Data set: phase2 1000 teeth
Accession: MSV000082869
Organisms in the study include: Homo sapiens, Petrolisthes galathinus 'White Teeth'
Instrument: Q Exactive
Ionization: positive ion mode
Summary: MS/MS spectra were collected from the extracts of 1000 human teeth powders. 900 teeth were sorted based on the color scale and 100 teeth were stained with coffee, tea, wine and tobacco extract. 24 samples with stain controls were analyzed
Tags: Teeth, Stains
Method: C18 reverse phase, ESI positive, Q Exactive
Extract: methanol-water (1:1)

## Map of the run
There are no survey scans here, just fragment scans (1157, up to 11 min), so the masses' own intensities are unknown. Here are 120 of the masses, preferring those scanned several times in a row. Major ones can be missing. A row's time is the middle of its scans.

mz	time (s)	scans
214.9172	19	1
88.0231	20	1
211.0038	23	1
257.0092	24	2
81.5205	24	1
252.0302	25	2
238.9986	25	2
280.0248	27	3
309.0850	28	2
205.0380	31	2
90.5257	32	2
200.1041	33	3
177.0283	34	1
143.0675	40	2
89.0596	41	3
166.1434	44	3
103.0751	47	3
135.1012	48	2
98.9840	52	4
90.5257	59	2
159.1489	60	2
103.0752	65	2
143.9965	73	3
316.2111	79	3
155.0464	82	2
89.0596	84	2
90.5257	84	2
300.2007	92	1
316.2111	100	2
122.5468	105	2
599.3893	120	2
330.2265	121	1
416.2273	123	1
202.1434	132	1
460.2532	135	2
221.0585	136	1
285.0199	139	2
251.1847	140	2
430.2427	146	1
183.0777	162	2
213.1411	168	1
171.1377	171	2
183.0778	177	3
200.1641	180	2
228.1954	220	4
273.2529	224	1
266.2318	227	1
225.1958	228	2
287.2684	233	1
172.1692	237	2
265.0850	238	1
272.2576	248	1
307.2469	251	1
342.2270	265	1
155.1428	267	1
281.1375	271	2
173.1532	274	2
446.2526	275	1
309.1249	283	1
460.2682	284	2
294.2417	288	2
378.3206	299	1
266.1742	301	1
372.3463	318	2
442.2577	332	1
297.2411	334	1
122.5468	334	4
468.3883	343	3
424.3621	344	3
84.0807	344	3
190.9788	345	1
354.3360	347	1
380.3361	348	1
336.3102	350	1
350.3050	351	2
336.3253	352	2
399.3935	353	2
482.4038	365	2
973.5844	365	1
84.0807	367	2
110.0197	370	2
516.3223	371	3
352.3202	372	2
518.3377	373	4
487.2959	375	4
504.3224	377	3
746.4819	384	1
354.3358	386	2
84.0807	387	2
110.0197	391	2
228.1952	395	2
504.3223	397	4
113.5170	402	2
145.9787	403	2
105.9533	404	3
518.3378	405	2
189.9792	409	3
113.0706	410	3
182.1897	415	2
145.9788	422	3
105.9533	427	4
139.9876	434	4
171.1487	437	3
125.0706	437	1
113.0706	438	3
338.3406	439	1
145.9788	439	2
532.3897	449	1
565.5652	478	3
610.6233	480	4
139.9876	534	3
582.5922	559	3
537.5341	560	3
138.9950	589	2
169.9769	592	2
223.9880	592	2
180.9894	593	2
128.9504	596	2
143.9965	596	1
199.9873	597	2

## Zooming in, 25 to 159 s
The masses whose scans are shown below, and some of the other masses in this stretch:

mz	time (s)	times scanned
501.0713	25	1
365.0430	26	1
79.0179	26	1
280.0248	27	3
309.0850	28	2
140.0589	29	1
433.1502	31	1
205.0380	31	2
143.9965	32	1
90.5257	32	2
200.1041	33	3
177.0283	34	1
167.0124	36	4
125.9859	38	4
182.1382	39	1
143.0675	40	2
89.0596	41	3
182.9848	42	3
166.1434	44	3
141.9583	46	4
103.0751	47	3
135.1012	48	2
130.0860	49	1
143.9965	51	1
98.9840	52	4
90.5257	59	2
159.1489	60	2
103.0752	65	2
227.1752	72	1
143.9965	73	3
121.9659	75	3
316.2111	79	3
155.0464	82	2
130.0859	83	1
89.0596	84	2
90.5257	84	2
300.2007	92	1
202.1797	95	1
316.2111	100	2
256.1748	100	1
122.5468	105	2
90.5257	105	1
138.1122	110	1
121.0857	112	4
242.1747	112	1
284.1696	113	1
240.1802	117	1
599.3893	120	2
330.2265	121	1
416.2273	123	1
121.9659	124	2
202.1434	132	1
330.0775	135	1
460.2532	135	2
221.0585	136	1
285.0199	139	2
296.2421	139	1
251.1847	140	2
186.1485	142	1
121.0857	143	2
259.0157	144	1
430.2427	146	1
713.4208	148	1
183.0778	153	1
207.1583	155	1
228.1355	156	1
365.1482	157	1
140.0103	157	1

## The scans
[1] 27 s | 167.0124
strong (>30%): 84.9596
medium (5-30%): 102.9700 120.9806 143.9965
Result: Likely inorganic or metal-containing ion.

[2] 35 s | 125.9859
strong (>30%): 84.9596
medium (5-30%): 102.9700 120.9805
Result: Likely calcium adduct ion: CaC3H4NO2+.

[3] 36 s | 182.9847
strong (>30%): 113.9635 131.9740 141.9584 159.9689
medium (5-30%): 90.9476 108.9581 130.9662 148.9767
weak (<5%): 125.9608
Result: Likely inorganic or metal-containing ion.

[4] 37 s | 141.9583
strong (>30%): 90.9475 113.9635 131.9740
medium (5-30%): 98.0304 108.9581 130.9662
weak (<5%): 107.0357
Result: Likely inorganic or metal-containing ion.

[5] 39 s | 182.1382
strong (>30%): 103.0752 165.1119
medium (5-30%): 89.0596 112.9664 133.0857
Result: Likely Triethylene glycol monomethyl ether, COCCOCCOCCO (C7H16O4, [M+NH4]+). Likely class: Organooxygen compounds.
Assigned peaks: 165.1119: C7H17O4+ loss of NH3; 133.0857: C6H13O3+; 103.0752: C5H11O2+ (*CCOCCOC); 89.0596: C4H9O2+
Possible structures for C7H16O4 [M+NH4]+ (probability): 80% Triethylene glycol monomethyl ether, COCCOCCOCCO; 20% other

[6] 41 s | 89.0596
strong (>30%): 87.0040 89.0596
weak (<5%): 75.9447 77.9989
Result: Tentative composition C4H9O2+. A better scan would help confirm this.

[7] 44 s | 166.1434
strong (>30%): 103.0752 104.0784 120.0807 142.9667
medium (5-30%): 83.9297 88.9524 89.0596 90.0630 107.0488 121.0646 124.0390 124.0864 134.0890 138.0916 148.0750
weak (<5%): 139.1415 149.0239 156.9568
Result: Tentative composition C7H20NO3+. Much of the strong signal is not assigned to this ion.

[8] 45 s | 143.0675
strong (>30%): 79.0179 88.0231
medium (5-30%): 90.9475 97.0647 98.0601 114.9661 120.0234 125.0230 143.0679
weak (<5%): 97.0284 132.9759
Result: Ion formula C5H12NaO3+; adduct and structure open. Another ion of the same compound would help confirm this. Much of the strong signal is not assigned to this ion.

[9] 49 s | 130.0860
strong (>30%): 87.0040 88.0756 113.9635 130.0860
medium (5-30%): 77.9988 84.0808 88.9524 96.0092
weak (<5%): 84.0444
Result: C6H12NO2+; most likely C6H11NO2 as [M+H]+. No structure assigned.

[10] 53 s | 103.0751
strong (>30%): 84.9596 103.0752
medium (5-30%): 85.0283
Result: Tentative composition C5H11O2+. Possibly formed in the source.

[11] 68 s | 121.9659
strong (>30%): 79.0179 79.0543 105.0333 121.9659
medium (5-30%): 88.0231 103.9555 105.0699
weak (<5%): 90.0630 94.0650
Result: Neutral losses: H2O to 103.9555. Formula: undetermined. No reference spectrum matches.

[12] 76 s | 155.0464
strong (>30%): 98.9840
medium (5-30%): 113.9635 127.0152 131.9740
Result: Likely Diethyl hydrogen phosphate, CCOP(=O)(O)OCC or a close isomer (C4H11O4P, [M+H]+). Likely class: Organic phosphoric acids and derivatives.
Assigned peaks: 127.0152: C2H8O4P+ loss of C2H4; 98.9840: H4O4P+ loss of C4H8
Possible structures for C4H11O4P [M+H]+ (probability): 45% Diethyl hydrogen phosphate, CCOP(=O)(O)OCC; 55% other

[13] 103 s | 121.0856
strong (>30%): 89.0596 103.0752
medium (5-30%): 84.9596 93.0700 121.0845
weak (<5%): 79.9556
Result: [M+H]+ of C5H12O3; best candidate, uncertain: 2-(2-Methoxyethoxy)ethanol, COCCOCCO. Likely class: Organooxygen compounds.
Assigned peaks: 121.0845: precursor; 103.0752: C5H11O2+ loss of H2O; 89.0596: C4H9O2+ loss of CH4O
Possible structures for C5H12O3 [M+H]+ (probability): 69% 2-(2-Methoxyethoxy)ethanol, COCCOCCO; 31% other

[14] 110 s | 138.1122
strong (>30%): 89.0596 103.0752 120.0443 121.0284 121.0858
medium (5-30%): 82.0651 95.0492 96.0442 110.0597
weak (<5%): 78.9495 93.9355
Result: Ion formula C5H16NO3+; adduct and structure open. Another ion of the same compound would help confirm this.
Assigned peaks: 121.0858: C5H13O3+ loss of NH3; 103.0752: C5H11O2+ loss of H2O + NH3; 89.0596: C4H9O2+

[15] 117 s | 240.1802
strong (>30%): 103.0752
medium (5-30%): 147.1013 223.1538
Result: C10H22O5, seen as [M+NH4]+; assigned to Tetraglyme, COCCOCCOCCOCCOC. Likely class: Organooxygen compounds.
Assigned peaks: 223.1538: C10H23O5+ loss of NH3; 147.1013: C7H15O3+ (*CCOCCOCCOC); 103.0752: C5H11O2+ (*CCOCCOC)
Possible structures for C10H22O5 [M+NH4]+ (probability): 97% Tetraglyme, COCCOCCOCCOCCOC; 3% other

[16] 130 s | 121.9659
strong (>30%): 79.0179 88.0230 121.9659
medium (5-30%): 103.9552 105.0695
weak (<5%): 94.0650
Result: Formula: undetermined. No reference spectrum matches.

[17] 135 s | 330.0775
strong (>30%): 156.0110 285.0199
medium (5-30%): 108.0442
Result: Neutral losses: C2H7N to 285.0199. Small ions: 108.0442 C6H6NO+. Tentative formulas, best first: C9H20N3O6S2+, score 0.22; C17H16NO4S+, score 0.08. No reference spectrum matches.

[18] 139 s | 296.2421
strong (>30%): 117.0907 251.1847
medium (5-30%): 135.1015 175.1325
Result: [M+NH4]+ of C14H30O5; best candidate, uncertain: CCOCC(C)OCC(C)OCC(C)OCC(C)O. Likely class: Organooxygen compounds.
Assigned peaks: 251.1847: C12H27O5+ loss of C2H7N; 135.1015: C6H15O3+; 117.0907: C6H13O2+
Possible structures for C14H30O5 [M+NH4]+ (probability): 62% CCOCC(C)OCC(C)OCC(C)OCC(C)O; 6% 2-[2-[2-(2-ethoxypropoxy)propoxy]propoxy]propan-1-ol, CCOC(C)COC(C)COC(C)COC(C)CO; 32% other

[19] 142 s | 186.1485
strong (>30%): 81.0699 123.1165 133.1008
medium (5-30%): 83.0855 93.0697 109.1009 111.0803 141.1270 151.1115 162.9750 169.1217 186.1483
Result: Ion formula C10H20NO2+; adduct and structure open.
Assigned peaks: 186.1483: precursor; 169.1217: C10H17O2+ loss of NH3; 151.1115: C10H15O+ loss of H2O + NH3; 141.1270: C9H17O+ loss of CH3NO; 133.1008: C10H13+ loss of 2 H2O + NH3; 123.1165: C9H15+ loss of CH5NO2; 111.0803: C7H11O+ loss of C3H9NO; 109.1009: C8H13+ loss of C2H7NO2; 93.0697: C7H9+; 83.0855: C6H11+; 81.0699: C6H9+

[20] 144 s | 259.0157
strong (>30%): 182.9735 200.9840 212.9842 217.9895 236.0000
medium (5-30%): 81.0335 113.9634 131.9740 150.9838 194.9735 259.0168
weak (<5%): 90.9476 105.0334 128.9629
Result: Likely inorganic or metal-containing ion.

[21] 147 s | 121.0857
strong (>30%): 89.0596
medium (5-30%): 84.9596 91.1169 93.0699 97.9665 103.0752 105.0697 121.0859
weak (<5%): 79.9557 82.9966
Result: [M+H]+ of C5H12O3; best candidate, uncertain: 2-(2-Methoxyethoxy)ethanol, COCCOCCO. Likely class: Organooxygen compounds.
Assigned peaks: 121.0859: precursor; 103.0752: C5H11O2+ loss of H2O; 89.0596: C4H9O2+ loss of CH4O
Possible structures for C5H12O3 [M+H]+ (probability): 68% 2-(2-Methoxyethoxy)ethanol, COCCOCCO; 32% other

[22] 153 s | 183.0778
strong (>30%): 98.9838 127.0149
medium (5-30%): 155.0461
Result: Likely Triethyl phosphate, CCOP(=O)(OCC)OCC or a close isomer (C6H15O4P, [M+H]+). Likely class: Organic phosphoric acids and derivatives.
Assigned peaks: 155.0461: C4H12O4P+ loss of C2H4; 127.0149: C2H8O4P+ loss of C4H8; 98.9838: H4O4P+ loss of C6H12
Possible structures for C6H15O4P [M+H]+ (probability): 49% Triethyl phosphate, CCOP(=O)(OCC)OCC; 51% other

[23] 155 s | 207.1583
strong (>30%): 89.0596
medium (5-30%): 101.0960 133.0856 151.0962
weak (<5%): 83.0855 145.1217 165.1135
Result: C10H22O4, seen as [M+H]+; assigned to Triethylene glycol monobutyl ether, CCCCOCCOCCOCCO. Likely class: Organooxygen compounds.
Assigned peaks: 151.0962: C6H15O4+ (*OCCOCCOCCO); 145.1217: C8H17O2+ (*CCOCCOCCCC); 133.0856: C6H13O3+ (*CCOCCOCCO); 101.0960: C6H13O+ (*CCOCCCC); 89.0596: C4H9O2+ (*CCOCCO); 83.0855: C6H11+
Possible structures for C10H22O4 [M+H]+ (probability): 98% Triethylene glycol monobutyl ether, CCCCOCCOCCOCCO; 2% other

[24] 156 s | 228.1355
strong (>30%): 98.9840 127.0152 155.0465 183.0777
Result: C8H23NO4P+; most likely C8H19O4P as [M+NH4]+. No structure assigned. Likely class: Organic phosphoric acids and derivatives.
Assigned peaks: 183.0777: C6H16O4P+ loss of C2H7N; 155.0465: C4H12O4P+ loss of C4H11N; 127.0152: C2H8O4P+; 98.9840: H4O4P+
Possible structures for C8H19O4P [M+NH4]+ (probability): 40% butyl diethyl phosphate, CCCCOP(=O)(OCC)OCC; 3% diethyl 2-methylpropyl phosphate, CCOP(=O)(OCC)OCC(C)C; 57% other

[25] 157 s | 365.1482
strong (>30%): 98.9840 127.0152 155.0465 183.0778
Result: Appears at about the same time as scan 22, and together they fit one molecule, C6H15O4P, as [M+H]+ there and [2M+H]+ here. So this ion is probably C12H31O8P2+.
Assigned peaks: 183.0778: C6H16O4P+; 155.0465: C4H12O4P+; 127.0152: C2H8O4P+; 98.9840: H4O4P+

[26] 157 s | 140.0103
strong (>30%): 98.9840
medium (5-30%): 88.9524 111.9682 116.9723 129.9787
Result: C4H7KNO2+; most likely C4H7NO2 as [M+K]+. No structure assigned. Another ion of the same compound would help confirm this.
Assigned peaks: 98.9840: C2H4KO2+ loss of C2H3N

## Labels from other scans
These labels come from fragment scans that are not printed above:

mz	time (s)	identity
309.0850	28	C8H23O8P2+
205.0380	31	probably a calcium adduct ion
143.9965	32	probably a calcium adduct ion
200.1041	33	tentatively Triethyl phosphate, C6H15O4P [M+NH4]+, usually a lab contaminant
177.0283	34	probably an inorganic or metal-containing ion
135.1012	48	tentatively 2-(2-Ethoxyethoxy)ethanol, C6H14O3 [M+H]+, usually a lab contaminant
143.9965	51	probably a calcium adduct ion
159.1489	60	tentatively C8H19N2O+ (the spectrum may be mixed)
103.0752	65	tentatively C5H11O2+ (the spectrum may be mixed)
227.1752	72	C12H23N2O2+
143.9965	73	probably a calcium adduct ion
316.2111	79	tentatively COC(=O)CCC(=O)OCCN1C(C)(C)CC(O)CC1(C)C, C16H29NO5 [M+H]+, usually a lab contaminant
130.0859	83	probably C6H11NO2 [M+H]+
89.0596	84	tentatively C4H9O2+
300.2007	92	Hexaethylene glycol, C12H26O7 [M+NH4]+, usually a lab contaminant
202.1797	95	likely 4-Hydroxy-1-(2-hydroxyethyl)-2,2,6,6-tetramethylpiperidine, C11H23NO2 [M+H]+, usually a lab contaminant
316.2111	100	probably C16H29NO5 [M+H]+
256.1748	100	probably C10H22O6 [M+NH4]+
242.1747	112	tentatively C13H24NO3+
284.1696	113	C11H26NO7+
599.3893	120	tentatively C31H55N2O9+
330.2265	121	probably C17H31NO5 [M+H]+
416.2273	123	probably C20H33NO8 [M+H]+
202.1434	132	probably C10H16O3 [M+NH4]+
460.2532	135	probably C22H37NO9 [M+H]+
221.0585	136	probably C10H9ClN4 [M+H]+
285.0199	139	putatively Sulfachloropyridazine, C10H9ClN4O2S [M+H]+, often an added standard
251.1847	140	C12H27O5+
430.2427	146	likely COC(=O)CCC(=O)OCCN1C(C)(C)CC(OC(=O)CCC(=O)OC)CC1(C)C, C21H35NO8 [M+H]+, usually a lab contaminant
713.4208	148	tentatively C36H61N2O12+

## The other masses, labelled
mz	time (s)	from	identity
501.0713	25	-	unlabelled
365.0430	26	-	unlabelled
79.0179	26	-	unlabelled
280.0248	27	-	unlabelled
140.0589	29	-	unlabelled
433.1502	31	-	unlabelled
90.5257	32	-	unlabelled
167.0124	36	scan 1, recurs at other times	probably an inorganic or metal-containing ion (perhaps background, or a peak's tail)
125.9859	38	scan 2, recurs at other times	probably a calcium adduct ion (perhaps background, or a peak's tail)
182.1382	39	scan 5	likely Triethylene glycol monomethyl ether, C7H16O4 [M+NH4]+, usually a lab contaminant
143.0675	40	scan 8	probably C5H12NaO3+ (the spectrum may be mixed)
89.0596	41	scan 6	tentatively C4H9O2+
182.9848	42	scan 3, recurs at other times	probably an inorganic or metal-containing ion (perhaps background, or a peak's tail)
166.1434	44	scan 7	tentatively C7H20NO3+ (the spectrum may be mixed)
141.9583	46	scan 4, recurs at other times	probably an inorganic or metal-containing ion (perhaps background, or a peak's tail)
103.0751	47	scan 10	tentatively C5H11O2+
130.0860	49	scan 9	probably C6H11NO2 [M+H]+
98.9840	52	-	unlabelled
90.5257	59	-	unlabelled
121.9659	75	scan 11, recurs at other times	unlabelled (perhaps background, or a peak's tail)
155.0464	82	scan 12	likely Diethyl hydrogen phosphate or an isomer, C4H11O4P [M+H]+, usually a lab contaminant
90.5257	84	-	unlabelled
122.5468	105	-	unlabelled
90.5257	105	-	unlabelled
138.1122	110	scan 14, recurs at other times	probably C5H16NO3+ (perhaps background, or a peak's tail)
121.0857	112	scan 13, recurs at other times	tentatively 2-(2-Methoxyethoxy)ethanol, C5H12O3 [M+H]+, usually a lab contaminant (perhaps background, or a peak's tail)
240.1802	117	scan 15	Tetraglyme, C10H22O5 [M+NH4]+, usually a lab contaminant
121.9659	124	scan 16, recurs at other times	unlabelled (perhaps background, or a peak's tail)
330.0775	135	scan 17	unlabelled
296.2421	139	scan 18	tentatively CCOCC(C)OCC(C)OCC(C)OCC(C)O, C14H30O5 [M+NH4]+, usually a lab contaminant
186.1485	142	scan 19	C10H20NO2+
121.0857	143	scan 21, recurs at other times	tentatively 2-(2-Methoxyethoxy)ethanol, C5H12O3 [M+H]+, usually a lab contaminant (perhaps background, or a peak's tail)
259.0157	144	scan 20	probably an inorganic or metal-containing ion
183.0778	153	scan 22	likely Triethyl phosphate or an isomer, C6H15O4P [M+H]+, usually a lab contaminant
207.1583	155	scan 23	Triethylene glycol monobutyl ether, C10H22O4 [M+H]+, usually a lab contaminant
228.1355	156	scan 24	probably C8H19O4P [M+NH4]+
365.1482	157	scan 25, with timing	probably [2M+H]+ of the molecule that gives 183.0778 (likely Triethyl phosphate or an isomer), usually a lab contaminant
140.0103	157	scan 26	probably C4H7NO2 [M+K]+

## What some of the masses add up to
- At 153 s, 2 masses probably come from one molecule, likely Triethyl phosphate or an isomer (C6H15O4P), usually a lab contaminant: 183.0778 [M+H]+ and 365.1482 [2M+H]+.